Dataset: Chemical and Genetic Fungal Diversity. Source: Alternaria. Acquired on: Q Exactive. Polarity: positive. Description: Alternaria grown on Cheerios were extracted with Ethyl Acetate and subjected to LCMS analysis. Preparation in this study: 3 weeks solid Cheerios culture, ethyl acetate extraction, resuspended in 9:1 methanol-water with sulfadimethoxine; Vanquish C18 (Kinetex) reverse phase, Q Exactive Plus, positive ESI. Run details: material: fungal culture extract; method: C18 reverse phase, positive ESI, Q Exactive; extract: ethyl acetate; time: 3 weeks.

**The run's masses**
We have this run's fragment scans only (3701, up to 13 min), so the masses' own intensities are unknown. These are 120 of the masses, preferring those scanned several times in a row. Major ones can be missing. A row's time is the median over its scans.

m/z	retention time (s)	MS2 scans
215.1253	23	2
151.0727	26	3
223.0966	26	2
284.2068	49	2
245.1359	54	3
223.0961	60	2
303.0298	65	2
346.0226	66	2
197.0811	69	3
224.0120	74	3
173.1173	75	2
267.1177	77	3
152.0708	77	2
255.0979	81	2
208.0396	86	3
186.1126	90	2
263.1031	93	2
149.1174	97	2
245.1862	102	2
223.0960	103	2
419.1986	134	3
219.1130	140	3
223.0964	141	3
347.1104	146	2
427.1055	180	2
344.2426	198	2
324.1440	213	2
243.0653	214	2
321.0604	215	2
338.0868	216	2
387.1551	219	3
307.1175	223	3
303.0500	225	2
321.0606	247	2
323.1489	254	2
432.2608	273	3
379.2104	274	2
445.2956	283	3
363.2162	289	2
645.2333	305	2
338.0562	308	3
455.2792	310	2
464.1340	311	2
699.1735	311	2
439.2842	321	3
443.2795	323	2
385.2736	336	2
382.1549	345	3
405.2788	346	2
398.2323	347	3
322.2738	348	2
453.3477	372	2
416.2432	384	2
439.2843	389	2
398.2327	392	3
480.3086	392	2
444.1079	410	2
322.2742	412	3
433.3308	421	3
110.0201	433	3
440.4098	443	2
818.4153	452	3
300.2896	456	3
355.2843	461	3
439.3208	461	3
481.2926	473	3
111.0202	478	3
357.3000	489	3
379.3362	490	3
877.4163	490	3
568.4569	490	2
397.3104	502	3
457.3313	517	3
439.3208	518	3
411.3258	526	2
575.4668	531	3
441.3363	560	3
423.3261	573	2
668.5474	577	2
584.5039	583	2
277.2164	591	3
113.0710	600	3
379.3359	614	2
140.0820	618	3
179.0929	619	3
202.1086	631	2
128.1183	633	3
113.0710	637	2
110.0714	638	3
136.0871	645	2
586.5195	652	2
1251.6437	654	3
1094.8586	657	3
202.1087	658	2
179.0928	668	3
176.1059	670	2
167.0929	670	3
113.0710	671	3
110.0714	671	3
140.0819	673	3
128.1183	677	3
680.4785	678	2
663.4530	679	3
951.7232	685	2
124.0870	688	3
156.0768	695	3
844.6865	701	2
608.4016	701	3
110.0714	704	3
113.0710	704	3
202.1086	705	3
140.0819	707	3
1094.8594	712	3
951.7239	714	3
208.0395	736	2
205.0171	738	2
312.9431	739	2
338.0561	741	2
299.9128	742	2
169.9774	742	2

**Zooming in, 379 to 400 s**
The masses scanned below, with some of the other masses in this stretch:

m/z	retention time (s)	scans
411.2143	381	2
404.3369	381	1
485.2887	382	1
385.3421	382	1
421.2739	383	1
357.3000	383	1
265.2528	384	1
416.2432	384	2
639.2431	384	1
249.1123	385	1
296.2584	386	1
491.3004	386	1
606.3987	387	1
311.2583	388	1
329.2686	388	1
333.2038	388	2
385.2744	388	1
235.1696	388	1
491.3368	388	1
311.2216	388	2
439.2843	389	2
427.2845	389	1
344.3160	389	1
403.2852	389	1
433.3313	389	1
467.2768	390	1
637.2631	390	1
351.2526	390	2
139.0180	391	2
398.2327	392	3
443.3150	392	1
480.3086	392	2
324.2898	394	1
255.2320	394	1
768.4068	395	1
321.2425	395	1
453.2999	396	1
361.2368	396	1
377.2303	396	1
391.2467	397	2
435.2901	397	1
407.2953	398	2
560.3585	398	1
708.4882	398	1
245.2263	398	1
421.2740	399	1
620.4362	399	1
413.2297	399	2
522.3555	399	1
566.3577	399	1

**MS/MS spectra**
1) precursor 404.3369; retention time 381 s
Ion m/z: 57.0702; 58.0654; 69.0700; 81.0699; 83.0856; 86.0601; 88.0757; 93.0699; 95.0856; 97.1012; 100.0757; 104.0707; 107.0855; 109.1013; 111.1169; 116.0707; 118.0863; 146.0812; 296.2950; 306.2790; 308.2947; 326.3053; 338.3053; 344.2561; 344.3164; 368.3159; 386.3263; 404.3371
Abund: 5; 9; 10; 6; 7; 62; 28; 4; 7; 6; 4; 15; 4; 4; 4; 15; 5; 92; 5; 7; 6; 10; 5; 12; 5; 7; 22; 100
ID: Ion formula C22H46NO5+; adduct and structure open. Confidence 0.98.
Fragment ions: m/z 57.0702 C4H9+ | m/z 58.0654 C3H8N+ | m/z 69.0700 C5H9+ | m/z 81.0699 C6H9+ | m/z 83.0856 C6H11+ | m/z 86.0601 C4H8NO+ | m/z 88.0757 C4H10NO+ | m/z 93.0699 C7H9+ | m/z 95.0856 C7H11+ | m/z 97.1012 C7H13+ | m/z 100.0757 C5H10NO+ | m/z 104.0707 C4H10NO2+ | m/z 107.0855 C8H11+ | m/z 109.1013 C8H13+ | m/z 111.1169 C8H15+ | m/z 116.0707 C5H10NO2+ | m/z 118.0863 C5H12NO2+ | m/z 146.0812 C6H12NO3+ | m/z 296.2950 C19H38NO+ | m/z 306.2790 C20H36NO+ | m/z 308.2947 C20H38NO+ | m/z 326.3053 C20H40NO2+ (loss of C2H6O3) | m/z 338.3053 C21H40NO2+ | m/z 344.3164 C20H42NO3+ (loss of C2H4O2) | m/z 368.3159 C22H42NO3+ (loss of 2 H2O) | m/z 386.3263 C22H44NO4+ (loss of H2O) | m/z 404.3371 precursor

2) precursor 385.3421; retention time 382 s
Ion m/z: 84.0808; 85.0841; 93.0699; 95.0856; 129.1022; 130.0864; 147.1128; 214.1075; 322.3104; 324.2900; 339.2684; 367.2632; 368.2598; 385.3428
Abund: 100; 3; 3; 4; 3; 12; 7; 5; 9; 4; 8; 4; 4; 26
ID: C22H45N2O3+; most likely C22H44N2O3 as [M+H]+. No structure assigned. Confidence 0.94. Class: Carboxylic acids and derivatives.
Fragment ions: m/z 84.0808 C5H10N+ | m/z 95.0856 C7H11+ | m/z 130.0864 C6H12NO2+ | m/z 147.1128 C6H15N2O2+ | m/z 322.3104 C21H40NO+ (loss of CH5NO2) | m/z 385.3428 precursor
Structure candidates for C22H44N2O3 [M+H]+, most likely first: 2-amino-6-(hexadecanoylamino)hexanoic acid, CCCCCCCCCCCCCCCC(=O)NCCCCC(N)C(=O)O (0.18) | Lys-C16:0, CCCCCCCCCCCCCCCC(=O)NC(CCCCN)C(=O)O (0.12) | other (0.70)

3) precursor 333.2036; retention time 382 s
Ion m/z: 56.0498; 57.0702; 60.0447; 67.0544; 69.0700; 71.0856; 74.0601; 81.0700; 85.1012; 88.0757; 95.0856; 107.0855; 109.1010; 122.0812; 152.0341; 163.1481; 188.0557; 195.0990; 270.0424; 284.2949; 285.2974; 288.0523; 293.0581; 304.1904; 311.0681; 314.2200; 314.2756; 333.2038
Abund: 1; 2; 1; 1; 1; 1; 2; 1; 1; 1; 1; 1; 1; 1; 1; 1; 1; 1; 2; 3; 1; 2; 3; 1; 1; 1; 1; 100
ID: Best ion formula, uncertain: C18H30NaO4+. This scan alone may not settle the call.

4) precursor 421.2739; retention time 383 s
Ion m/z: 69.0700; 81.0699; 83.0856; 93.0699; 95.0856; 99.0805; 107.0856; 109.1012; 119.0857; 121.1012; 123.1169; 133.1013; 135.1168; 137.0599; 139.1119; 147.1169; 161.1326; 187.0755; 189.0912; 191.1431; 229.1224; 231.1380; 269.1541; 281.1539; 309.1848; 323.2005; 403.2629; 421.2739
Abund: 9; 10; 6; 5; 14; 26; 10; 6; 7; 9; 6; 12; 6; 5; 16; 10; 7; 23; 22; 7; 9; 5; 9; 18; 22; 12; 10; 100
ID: Ion formula C28H37O3+; adduct and structure open. This scan alone may not settle the call. Confidence 0.97.
Fragment ions: m/z 69.0700 C5H9+ | m/z 81.0699 C6H9+ | m/z 83.0856 C6H11+ | m/z 93.0699 C7H9+ | m/z 95.0856 C7H11+ | m/z 99.0805 C6H11O+ | m/z 107.0856 C8H11+ | m/z 109.1012 C8H13+ | m/z 119.0857 C9H11+ | m/z 123.1169 C9H15+ | m/z 133.1013 C10H13+ | m/z 135.1168 C10H15+ | m/z 137.0599 C8H9O2+ | m/z 139.1119 C9H15O+ | m/z 147.1169 C11H15+ | m/z 161.1326 C12H17+ | m/z 187.0755 C12H11O2+ | m/z 189.0912 C12H13O2+ | m/z 191.1431 C13H19O+ | m/z 229.1224 C15H17O2+ | m/z 231.1380 C15H19O2+ | m/z 269.1541 C18H21O2+ | m/z 281.1539 C19H21O2+ | m/z 309.1848 C21H25O2+ | m/z 323.2005 C22H27O2+ (loss of C6H10O) | m/z 403.2629 C28H35O2+ (loss of H2O) | m/z 421.2739 precursor

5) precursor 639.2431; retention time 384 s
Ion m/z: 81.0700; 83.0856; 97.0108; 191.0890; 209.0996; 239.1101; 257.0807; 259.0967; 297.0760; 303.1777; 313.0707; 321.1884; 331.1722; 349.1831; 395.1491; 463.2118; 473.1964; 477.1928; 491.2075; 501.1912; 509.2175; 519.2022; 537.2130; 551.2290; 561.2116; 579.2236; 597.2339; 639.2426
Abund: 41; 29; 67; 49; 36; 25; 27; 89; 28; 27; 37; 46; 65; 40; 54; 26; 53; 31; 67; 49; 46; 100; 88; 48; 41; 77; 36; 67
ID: [M+H]+ of C34H38O12; best candidate, uncertain: CC(=O)OC1(C)C(=O)C2=COC3(C=C2C(=C2C(=O)C(C)(OC(C)=O)C(=O)C4=COC5(CCCC(C)O5)CC42)C1=O)CCCC(C)O3. Confidence 0.59.
Fragment ions: m/z 81.0700 C6H9+ | m/z 83.0856 C6H11+ | m/z 257.0807 C15H13O4+ | m/z 259.0967 C15H15O4+ | m/z 297.0760 C17H13O5+ | m/z 313.0707 C17H13O6+ | m/z 395.1491 C23H23O6+ | m/z 463.2118 C28H31O6+ | m/z 473.1964 C29H29O6+ | m/z 491.2075 C29H31O7+ | m/z 501.1912 C30H29O7+ | m/z 509.2175 C29H33O8+ | m/z 519.2022 C30H31O8+ | m/z 537.2130 C30H33O9+ | m/z 551.2290 C31H35O9+ (loss of C3H4O3) | m/z 561.2116 C32H33O9+ (loss of C2H6O3) | m/z 579.2236 C32H35O10+ (loss of C2H4O2) | m/z 597.2339 C32H37O11+ (loss of C2H2O) | m/z 639.2426 precursor
Structure candidates for C34H38O12 [M+H]+, most likely first: CC(=O)OC1(C)C(=O)C2=COC3(C=C2C(=C2C(=O)C(C)(OC(C)=O)C(=O)C4=COC5(CCCC(C)O5)CC42)C1=O)CCCC(C)O3 (0.59) | Cochliodone H, CC(=O)OC1(C)C(=O)C2=COC(CCCC(C)O)=CC2=C(C2=C3CC4(CCCC(C)O4)OC=C3C(=O)C(C)(OC(C)=O)C2=O)C1=O (0.04) | other (0.37)

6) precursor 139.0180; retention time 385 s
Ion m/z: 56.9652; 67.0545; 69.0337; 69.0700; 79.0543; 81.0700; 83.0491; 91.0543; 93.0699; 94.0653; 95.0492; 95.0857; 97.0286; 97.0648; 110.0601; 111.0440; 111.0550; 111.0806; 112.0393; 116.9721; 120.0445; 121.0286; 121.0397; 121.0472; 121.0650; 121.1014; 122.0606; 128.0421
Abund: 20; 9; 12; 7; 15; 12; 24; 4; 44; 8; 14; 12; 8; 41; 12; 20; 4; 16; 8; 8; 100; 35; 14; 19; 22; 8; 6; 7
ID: Reads as calcium adduct ion (CaC4H7N2O+). This scan alone may not settle the call. Confidence 0.77.

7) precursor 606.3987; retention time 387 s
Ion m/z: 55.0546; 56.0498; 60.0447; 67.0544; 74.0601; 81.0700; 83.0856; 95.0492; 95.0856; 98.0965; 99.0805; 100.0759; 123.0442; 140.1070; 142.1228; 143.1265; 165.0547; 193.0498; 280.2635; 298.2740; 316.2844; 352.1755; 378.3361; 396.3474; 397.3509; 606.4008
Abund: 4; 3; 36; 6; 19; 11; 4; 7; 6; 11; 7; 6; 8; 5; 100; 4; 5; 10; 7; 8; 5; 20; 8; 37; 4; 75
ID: Best ion formula, uncertain: C34H56NO8+. Confidence 0.63.
Fragment ions: m/z 60.0447 C2H6NO+ | m/z 67.0544 C5H7+ | m/z 74.0601 C3H8NO+ | m/z 81.0700 C6H9+ | m/z 83.0856 C6H11+ | m/z 95.0492 C6H7O+ | m/z 95.0856 C7H11+ | m/z 98.0965 C6H12N+ | m/z 99.0805 C6H11O+ | m/z 100.0759 C5H10NO+ | m/z 123.0442 C7H7O2+ | m/z 140.1070 C8H14NO+ | m/z 142.1228 C8H16NO+ | m/z 165.0547 C9H9O3+ | m/z 193.0498 C10H9O4+ | m/z 280.2635 C18H34NO+ | m/z 298.2740 C18H36NO2+ | m/z 316.2844 C18H38NO3+ | m/z 352.1755 C18H26NO6+ | m/z 378.3361 C24H44NO2+ | m/z 396.3474 C24H46NO3+ | m/z 606.4008 precursor

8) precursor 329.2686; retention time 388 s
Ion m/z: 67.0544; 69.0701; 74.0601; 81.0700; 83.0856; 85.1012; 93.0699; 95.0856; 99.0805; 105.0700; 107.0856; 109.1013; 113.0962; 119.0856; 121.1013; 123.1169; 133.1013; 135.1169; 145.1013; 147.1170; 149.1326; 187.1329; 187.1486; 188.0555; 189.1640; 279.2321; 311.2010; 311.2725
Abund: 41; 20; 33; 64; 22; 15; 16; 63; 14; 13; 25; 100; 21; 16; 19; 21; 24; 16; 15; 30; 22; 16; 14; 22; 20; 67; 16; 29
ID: Tentatively the lipid FA 19:1;O2 (C19H36O4, [M+H]+). Confidence 0.52.
Fragment ions: m/z 67.0544 C5H7+ | m/z 69.0701 C5H9+ | m/z 81.0700 C6H9+ | m/z 83.0856 C6H11+ | m/z 85.1012 C6H13+ | m/z 93.0699 C7H9+ | m/z 95.0856 C7H11+ | m/z 99.0805 C6H11O+ | m/z 105.0700 C8H9+ | m/z 107.0856 C8H11+ | m/z 109.1013 C8H13+ | m/z 113.0962 C7H13O+ | m/z 119.0856 C9H11+ | m/z 123.1169 C9H15+ | m/z 133.1013 C10H13+ | m/z 135.1169 C10H15+ | m/z 145.1013 C11H13+ | m/z 147.1170 C11H15+ | m/z 149.1326 C11H17+ | m/z 187.1329 C10H19O3+ | m/z 279.2321 C18H31O2+

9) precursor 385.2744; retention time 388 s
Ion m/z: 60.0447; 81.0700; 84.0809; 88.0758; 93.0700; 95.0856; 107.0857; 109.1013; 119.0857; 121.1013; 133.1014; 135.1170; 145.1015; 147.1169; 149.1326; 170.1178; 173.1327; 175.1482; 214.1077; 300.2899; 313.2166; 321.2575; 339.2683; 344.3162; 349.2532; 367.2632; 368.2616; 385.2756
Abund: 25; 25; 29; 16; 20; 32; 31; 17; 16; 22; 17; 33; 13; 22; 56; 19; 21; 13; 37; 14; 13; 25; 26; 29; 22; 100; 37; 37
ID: Neutral losses: H2O to 367.2632, 2 H2O to 349.2532, CH2O2 to 339.2683, CH2O2 + H2O to 321.2575. Fragments with one fitting formula: 173.1327 C13H17+, 170.1178 C9H16NO2+, 149.1326 C11H17+, 147.1169 C11H15+, 145.1015 C11H13+, 135.1170 C10H15+, 133.1014 C10H13+, 119.0857 C9H11+, 109.1013 C8H13+, 107.0857 C8H11+, 95.0856 C7H11+, 93.0700 C7H9+, 88.0758 C4H10NO+, 84.0809 C5H10N+, 81.0700 C6H9+, 60.0447 C2H6NO+. No formula scored well. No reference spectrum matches.

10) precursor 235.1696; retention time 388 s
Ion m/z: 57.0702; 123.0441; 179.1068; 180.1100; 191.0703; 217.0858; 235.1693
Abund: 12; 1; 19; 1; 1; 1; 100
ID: Likely 3,5-Ditert-butyl-4-hydroxybenzaldehyde, CC(C)(C)c1cc(C=O)cc(C(C)(C)C)c1O (C15H22O2, [M+H]+). Confidence 0.88.
Fragment ions: m/z 57.0702 C4H9+ (*C(C)(C)C) | m/z 123.0441 C7H7O2+ | m/z 179.1068 C11H15O2+ (*c1cc(C=O)cc(C(C)(C)C)c1O) | m/z 235.1693 precursor
Structure candidates for C15H22O2 [M+H]+, most likely first: 3,5-Ditert-butyl-4-hydroxybenzaldehyde, CC(C)(C)c1cc(C=O)cc(C(C)(C)C)c1O (0.88) | 3,5-Di-tert-butylsalicylaldehyde, CC(C)(C)c1cc(C=O)c(O)c(C(C)(C)C)c1 (0.06) | other (0.06)

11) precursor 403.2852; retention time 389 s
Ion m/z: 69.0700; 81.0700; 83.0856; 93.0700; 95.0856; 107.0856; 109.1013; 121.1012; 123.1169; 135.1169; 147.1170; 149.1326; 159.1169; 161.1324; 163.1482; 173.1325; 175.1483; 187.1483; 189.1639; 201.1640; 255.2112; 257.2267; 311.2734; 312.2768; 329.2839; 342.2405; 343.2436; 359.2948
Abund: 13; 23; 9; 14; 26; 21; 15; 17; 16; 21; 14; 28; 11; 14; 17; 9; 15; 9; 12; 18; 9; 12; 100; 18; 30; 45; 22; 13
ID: C25H39O4+; most likely C25H38O4 as [M+H]+. No structure assigned. Confidence 0.81. Class: Steroids and steroid derivatives.
Fragment ions: m/z 69.0700 C5H9+ | m/z 81.0700 C6H9+ | m/z 83.0856 C6H11+ | m/z 93.0700 C7H9+ | m/z 95.0856 C7H11+ | m/z 107.0856 C8H11+ | m/z 109.1013 C8H13+ | m/z 123.1169 C9H15+ | m/z 135.1169 C10H15+ | m/z 147.1170 C11H15+ | m/z 149.1326 C11H17+ | m/z 159.1169 C12H15+ | m/z 161.1324 C12H17+ | m/z 163.1482 C12H19+ | m/z 173.1325 C13H17+ | m/z 175.1483 C13H19+ | m/z 187.1483 C14H19+ | m/z 189.1639 C14H21+ | m/z 201.1640 C15H21+ | m/z 255.2112 C19H27+ | m/z 257.2267 C19H29+ | m/z 311.2734 C23H35+ (loss of C2H4O4) | m/z 329.2839 C23H37O+ (loss of C2H2O3) | m/z 359.2948 C24H39O2+ (loss of CO2)

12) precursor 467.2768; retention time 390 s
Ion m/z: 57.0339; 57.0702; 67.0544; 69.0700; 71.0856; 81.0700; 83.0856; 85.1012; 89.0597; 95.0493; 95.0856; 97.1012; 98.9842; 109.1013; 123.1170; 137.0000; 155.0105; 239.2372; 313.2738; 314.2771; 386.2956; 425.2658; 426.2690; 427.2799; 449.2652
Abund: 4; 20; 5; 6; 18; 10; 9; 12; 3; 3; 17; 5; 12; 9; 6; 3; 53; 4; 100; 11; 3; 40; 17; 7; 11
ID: Best ion formula, uncertain: C22H44O8P+. Confidence 0.68.
Fragment ions: m/z 57.0702 C4H9+ | m/z 67.0544 C5H7+ | m/z 69.0700 C5H9+ | m/z 71.0856 C5H11+ | m/z 81.0700 C6H9+ | m/z 83.0856 C6H11+ | m/z 85.1012 C6H13+ | m/z 95.0856 C7H11+ | m/z 97.1012 C7H13+ | m/z 98.9842 H4O4P+ | m/z 109.1013 C8H13+ | m/z 123.1170 C9H15+ | m/z 155.0105 C3H8O5P+ | m/z 239.2372 C16H31O+ | m/z 313.2738 C19H37O3+ | m/z 425.2658 C20H42O7P+ (loss of C2H2O) | m/z 449.2652 C22H42O7P+ (loss of H2O)

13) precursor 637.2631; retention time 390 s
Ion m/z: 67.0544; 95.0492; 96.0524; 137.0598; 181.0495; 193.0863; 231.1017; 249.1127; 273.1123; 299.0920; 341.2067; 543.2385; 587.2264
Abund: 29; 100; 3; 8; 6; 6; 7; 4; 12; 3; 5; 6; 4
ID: Fragments with one fitting formula: 137.0598 C8H9O2+, 95.0492 C6H7O+, 67.0544 C5H7+. No formula scored well. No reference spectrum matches.

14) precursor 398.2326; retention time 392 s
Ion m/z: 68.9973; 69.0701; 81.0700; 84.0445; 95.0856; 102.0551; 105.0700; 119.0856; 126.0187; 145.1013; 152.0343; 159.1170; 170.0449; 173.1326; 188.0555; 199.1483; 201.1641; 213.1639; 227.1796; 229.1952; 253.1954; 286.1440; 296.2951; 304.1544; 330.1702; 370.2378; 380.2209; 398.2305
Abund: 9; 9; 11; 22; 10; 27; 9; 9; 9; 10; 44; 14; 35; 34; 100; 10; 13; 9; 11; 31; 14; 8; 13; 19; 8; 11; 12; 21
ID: C24H32NO4+; most likely C24H31NO4 as [M+H]+. No structure assigned. Confidence 0.93. Class: Pyrrolines.
Fragment ions: m/z 68.9973 C3HO2+ | m/z 69.0701 C5H9+ | m/z 81.0700 C6H9+ | m/z 84.0445 C4H6NO+ | m/z 95.0856 C7H11+ | m/z 102.0551 C4H8NO2+ | m/z 105.0700 C8H9+ | m/z 119.0856 C9H11+ | m/z 126.0187 C5H4NO3+ | m/z 145.1013 C11H13+ | m/z 152.0343 C7H6NO3+ | m/z 159.1170 C12H15+ | m/z 170.0449 C7H8NO4+ | m/z 173.1326 C13H17+ | m/z 199.1483 C15H19+ | m/z 201.1641 C15H21+ | m/z 213.1639 C16H21+ | m/z 227.1796 C17H23+ | m/z 229.1952 C17H25+ | m/z 253.1954 C19H25+ | m/z 286.1440 C17H20NO3+ | m/z 304.1544 C17H22NO4+ (loss of C7H10) | m/z 330.1702 C19H24NO4+ (loss of C5H8) | m/z 370.2378 C23H32NO3+ (loss of CO) | m/z 398.2305 precursor
Structure candidates for C24H31NO4 [M+H]+, most likely first: Altercrasin E, CC=CC1C=C2C=CC3CC(C)CCC3C2(C)C(=O)C12C(=O)NC(C(C)O)C2=O (0.15) | CC=CC=CC1C=CC2CC(C)C=CC2C1(C)C(O)=C1C(=O)NC(C(C)O)C1=O (in silico) (0.10) | other (0.75)

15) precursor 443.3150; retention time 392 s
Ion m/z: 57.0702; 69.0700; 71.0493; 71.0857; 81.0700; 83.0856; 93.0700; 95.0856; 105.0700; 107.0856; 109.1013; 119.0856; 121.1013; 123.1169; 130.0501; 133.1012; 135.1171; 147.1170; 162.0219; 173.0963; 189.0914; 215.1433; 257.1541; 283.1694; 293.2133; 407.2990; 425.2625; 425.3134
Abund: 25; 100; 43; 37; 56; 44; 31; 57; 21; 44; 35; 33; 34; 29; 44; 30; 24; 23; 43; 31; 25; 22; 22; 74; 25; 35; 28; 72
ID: C28H43O4+; most likely C28H42O4 as [M+H]+. No structure assigned. This scan alone may not settle the call. Confidence 0.73.
Fragment ions: m/z 57.0702 C4H9+ | m/z 69.0700 C5H9+ | m/z 71.0493 C4H7O+ | m/z 71.0857 C5H11+ | m/z 81.0700 C6H9+ | m/z 83.0856 C6H11+ | m/z 93.0700 C7H9+ | m/z 95.0856 C7H11+ | m/z 105.0700 C8H9+ | m/z 107.0856 C8H11+ | m/z 109.1013 C8H13+ | m/z 119.0856 C9H11+ | m/z 123.1169 C9H15+ | m/z 133.1012 C10H13+ | m/z 135.1171 C10H15+ | m/z 147.1170 C11H15+ | m/z 173.0963 C12H13O+ | m/z 189.0914 C12H13O2+ | m/z 215.1433 C15H19O+ | m/z 257.1541 C17H21O2+ | m/z 283.1694 C19H23O2+

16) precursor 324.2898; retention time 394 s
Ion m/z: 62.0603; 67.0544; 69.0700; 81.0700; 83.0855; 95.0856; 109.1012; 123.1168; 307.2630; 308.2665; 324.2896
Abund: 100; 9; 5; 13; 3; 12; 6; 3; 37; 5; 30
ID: Ion formula C20H38NO2+; adduct and structure open. Confidence 1.00. Class: Organonitrogen compounds.
Fragment ions: m/z 62.0603 C2H8NO+ | m/z 67.0544 C5H7+ | m/z 69.0700 C5H9+ | m/z 81.0700 C6H9+ | m/z 95.0856 C7H11+ | m/z 109.1012 C8H13+ | m/z 307.2630 C20H35O2+ (loss of NH3) | m/z 324.2896 precursor

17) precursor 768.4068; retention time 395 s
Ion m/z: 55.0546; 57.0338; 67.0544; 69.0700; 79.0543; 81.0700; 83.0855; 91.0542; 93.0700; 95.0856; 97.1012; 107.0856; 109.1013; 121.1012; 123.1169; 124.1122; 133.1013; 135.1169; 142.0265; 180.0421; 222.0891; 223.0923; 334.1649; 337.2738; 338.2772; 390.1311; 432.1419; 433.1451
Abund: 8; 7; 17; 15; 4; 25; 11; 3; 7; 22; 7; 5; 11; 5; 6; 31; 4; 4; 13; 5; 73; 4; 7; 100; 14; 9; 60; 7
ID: Fragments with one fitting formula: 124.1122 C8H14N+, 123.1169 C9H15+, 109.1013 C8H13+, 107.0856 C8H11+, 97.1012 C7H13+, 95.0856 C7H11+, 93.0700 C7H9+, 83.0855 C6H11+, 81.0700 C6H9+, 69.0700 C5H9+, 67.0544 C5H7+, 57.0338 C3H5O+, 55.0546 C4H7+. No formula scored well. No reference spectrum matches.

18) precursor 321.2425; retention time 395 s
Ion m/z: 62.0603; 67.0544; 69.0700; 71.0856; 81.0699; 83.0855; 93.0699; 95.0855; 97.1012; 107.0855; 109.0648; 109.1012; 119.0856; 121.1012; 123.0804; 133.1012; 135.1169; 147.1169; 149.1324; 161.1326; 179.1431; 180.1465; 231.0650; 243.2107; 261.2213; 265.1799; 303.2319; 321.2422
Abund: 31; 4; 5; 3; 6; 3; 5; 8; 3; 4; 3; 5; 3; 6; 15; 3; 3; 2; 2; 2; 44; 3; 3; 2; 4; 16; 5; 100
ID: Tentatively the lipid FA 20:4;O (C20H32O3, [M+H]+). Confidence 0.51.
Fragment ions: m/z 67.0544 C5H7+ | m/z 69.0700 C5H9+ | m/z 71.0856 C5H11+ | m/z 81.0699 C6H9+ | m/z 83.0855 C6H11+ | m/z 93.0699 C7H9+ | m/z 95.0855 C7H11+ | m/z 97.1012 C7H13+ | m/z 107.0855 C8H11+ | m/z 109.0648 C7H9O+ | m/z 109.1012 C8H13+ | m/z 119.0856 C9H11+ | m/z 123.0804 C8H11O+ | m/z 133.1012 C10H13+ | m/z 135.1169 C10H15+ | m/z 147.1169 C11H15+ | m/z 149.1324 C11H17+ | m/z 161.1326 C12H17+ | m/z 179.1431 C12H19O+ | m/z 243.2107 C18H27+ (loss of C2H6O3) | m/z 261.2213 C18H29O+ (loss of C2H4O2) | m/z 265.1799 C16H25O3+ (loss of C4H8) | m/z 303.2319 C20H31O2+ (loss of H2O) | m/z 321.2422 precursor

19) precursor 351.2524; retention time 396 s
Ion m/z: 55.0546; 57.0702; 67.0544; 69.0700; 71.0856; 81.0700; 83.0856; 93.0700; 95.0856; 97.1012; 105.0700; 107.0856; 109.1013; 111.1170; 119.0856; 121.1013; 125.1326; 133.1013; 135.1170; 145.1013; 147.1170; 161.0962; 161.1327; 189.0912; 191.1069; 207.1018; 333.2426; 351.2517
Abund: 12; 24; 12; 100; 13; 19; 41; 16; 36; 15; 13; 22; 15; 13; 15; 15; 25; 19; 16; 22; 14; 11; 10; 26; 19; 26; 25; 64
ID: Ion formula C21H35O4+; adduct and structure open. Confidence 1.00.
Fragment ions: m/z 55.0546 C4H7+ | m/z 57.0702 C4H9+ | m/z 67.0544 C5H7+ | m/z 69.0700 C5H9+ | m/z 71.0856 C5H11+ | m/z 81.0700 C6H9+ | m/z 83.0856 C6H11+ | m/z 93.0700 C7H9+ | m/z 95.0856 C7H11+ | m/z 97.1012 C7H13+ | m/z 105.0700 C8H9+ | m/z 107.0856 C8H11+ | m/z 109.1013 C8H13+ | m/z 111.1170 C8H15+ | m/z 119.0856 C9H11+ | m/z 125.1326 C9H17+ | m/z 133.1013 C10H13+ | m/z 135.1170 C10H15+ | m/z 145.1013 C11H13+ | m/z 147.1170 C11H15+ | m/z 161.0962 C11H13O+ | m/z 161.1327 C12H17+ | m/z 189.0912 C12H13O2+ | m/z 191.1069 C12H15O2+ | m/z 207.1018 C12H15O3+ | m/z 333.2426 C21H33O3+ (loss of H2O) | m/z 351.2517 precursor

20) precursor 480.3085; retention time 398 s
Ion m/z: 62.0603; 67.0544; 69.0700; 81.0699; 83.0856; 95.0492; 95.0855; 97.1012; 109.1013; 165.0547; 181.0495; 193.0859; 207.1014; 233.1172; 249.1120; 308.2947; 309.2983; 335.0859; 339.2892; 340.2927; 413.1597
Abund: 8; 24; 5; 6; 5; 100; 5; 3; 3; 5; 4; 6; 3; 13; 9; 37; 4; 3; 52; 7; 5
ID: lysophosphatidylethanolamine; LPE 18:1; C23H46NO7P; [M+H]+.
Fragment ions: m/z 62.0603 C2H8NO+ | m/z 67.0544 C5H7+ | m/z 69.0700 C5H9+ | m/z 81.0699 C6H9+ | m/z 83.0856 C6H11+ | m/z 95.0492 C6H7O+ | m/z 95.0855 C7H11+ | m/z 165.0547 C9H9O3+ | m/z 181.0495 C9H9O4+ | m/z 193.0859 C11H13O3+ | m/z 233.1172 C14H17O3+ | m/z 249.1120 C14H17O4+ | m/z 308.2947 C20H38NO+ | m/z 339.2892 C21H39O3+

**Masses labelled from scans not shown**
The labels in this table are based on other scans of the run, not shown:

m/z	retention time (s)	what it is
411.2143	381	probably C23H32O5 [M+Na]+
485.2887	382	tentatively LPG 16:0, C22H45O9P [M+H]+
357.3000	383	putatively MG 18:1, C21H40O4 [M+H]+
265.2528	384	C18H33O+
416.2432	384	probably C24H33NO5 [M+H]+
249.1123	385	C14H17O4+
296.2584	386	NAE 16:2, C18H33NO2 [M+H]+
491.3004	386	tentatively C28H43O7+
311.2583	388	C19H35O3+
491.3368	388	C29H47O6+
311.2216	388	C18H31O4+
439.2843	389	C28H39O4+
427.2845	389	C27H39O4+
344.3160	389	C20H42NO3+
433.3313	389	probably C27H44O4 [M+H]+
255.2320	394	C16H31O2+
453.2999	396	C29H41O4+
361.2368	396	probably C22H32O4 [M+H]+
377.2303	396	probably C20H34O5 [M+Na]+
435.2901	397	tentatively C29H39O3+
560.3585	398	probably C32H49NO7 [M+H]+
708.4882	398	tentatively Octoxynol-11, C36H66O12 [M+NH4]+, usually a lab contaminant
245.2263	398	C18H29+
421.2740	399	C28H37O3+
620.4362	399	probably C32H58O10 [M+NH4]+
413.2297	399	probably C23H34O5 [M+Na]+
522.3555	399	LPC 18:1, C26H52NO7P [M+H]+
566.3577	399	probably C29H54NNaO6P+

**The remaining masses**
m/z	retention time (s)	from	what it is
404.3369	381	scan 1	C22H46NO5+
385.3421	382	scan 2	probably C22H44N2O3 [M+H]+
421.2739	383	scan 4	probably C28H37O3+
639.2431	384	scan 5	tentatively CC(=O)OC1(C)C(=O)C2=COC3(C=C2C(=C2C(=O)C(C)(OC(C)=O)C(=O)C4=COC5(CCCC(C)O5)CC42)C1=O)CCCC(C)O3, C34H38O12 [M+H]+
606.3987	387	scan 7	tentatively C34H56NO8+
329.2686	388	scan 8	tentatively FA 19:1;O2, C19H36O4 [M+H]+
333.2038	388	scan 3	tentatively C18H30NaO4+
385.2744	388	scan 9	unassigned
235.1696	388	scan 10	likely 3,5-Ditert-butyl-4-hydroxybenzaldehyde, C15H22O2 [M+H]+, usually a lab contaminant
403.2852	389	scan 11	probably C25H38O4 [M+H]+
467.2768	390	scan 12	tentatively C22H44O8P+
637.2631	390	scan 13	unassigned
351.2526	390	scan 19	C21H35O4+
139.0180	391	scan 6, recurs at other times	probably a calcium adduct ion (perhaps background, or a peak's tail)
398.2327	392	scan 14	probably C24H31NO4 [M+H]+
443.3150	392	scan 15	probably C28H42O4 [M+H]+
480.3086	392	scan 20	LPE 18:1, C23H46NO7P [M+H]+
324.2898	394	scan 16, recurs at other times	C20H38NO2+ (perhaps background, or a peak's tail)
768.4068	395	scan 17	unassigned
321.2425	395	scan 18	tentatively FA 20:4;O, C20H32O3 [M+H]+
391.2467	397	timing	probably [M+H]+ of the molecule that gives 413.2297 (C23H34O5)
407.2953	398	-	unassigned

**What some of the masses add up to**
- At 399 s, 2 masses probably come from one molecule, C23H34O5: 413.2297 [M+Na]+ and 391.2467 [M+H]+.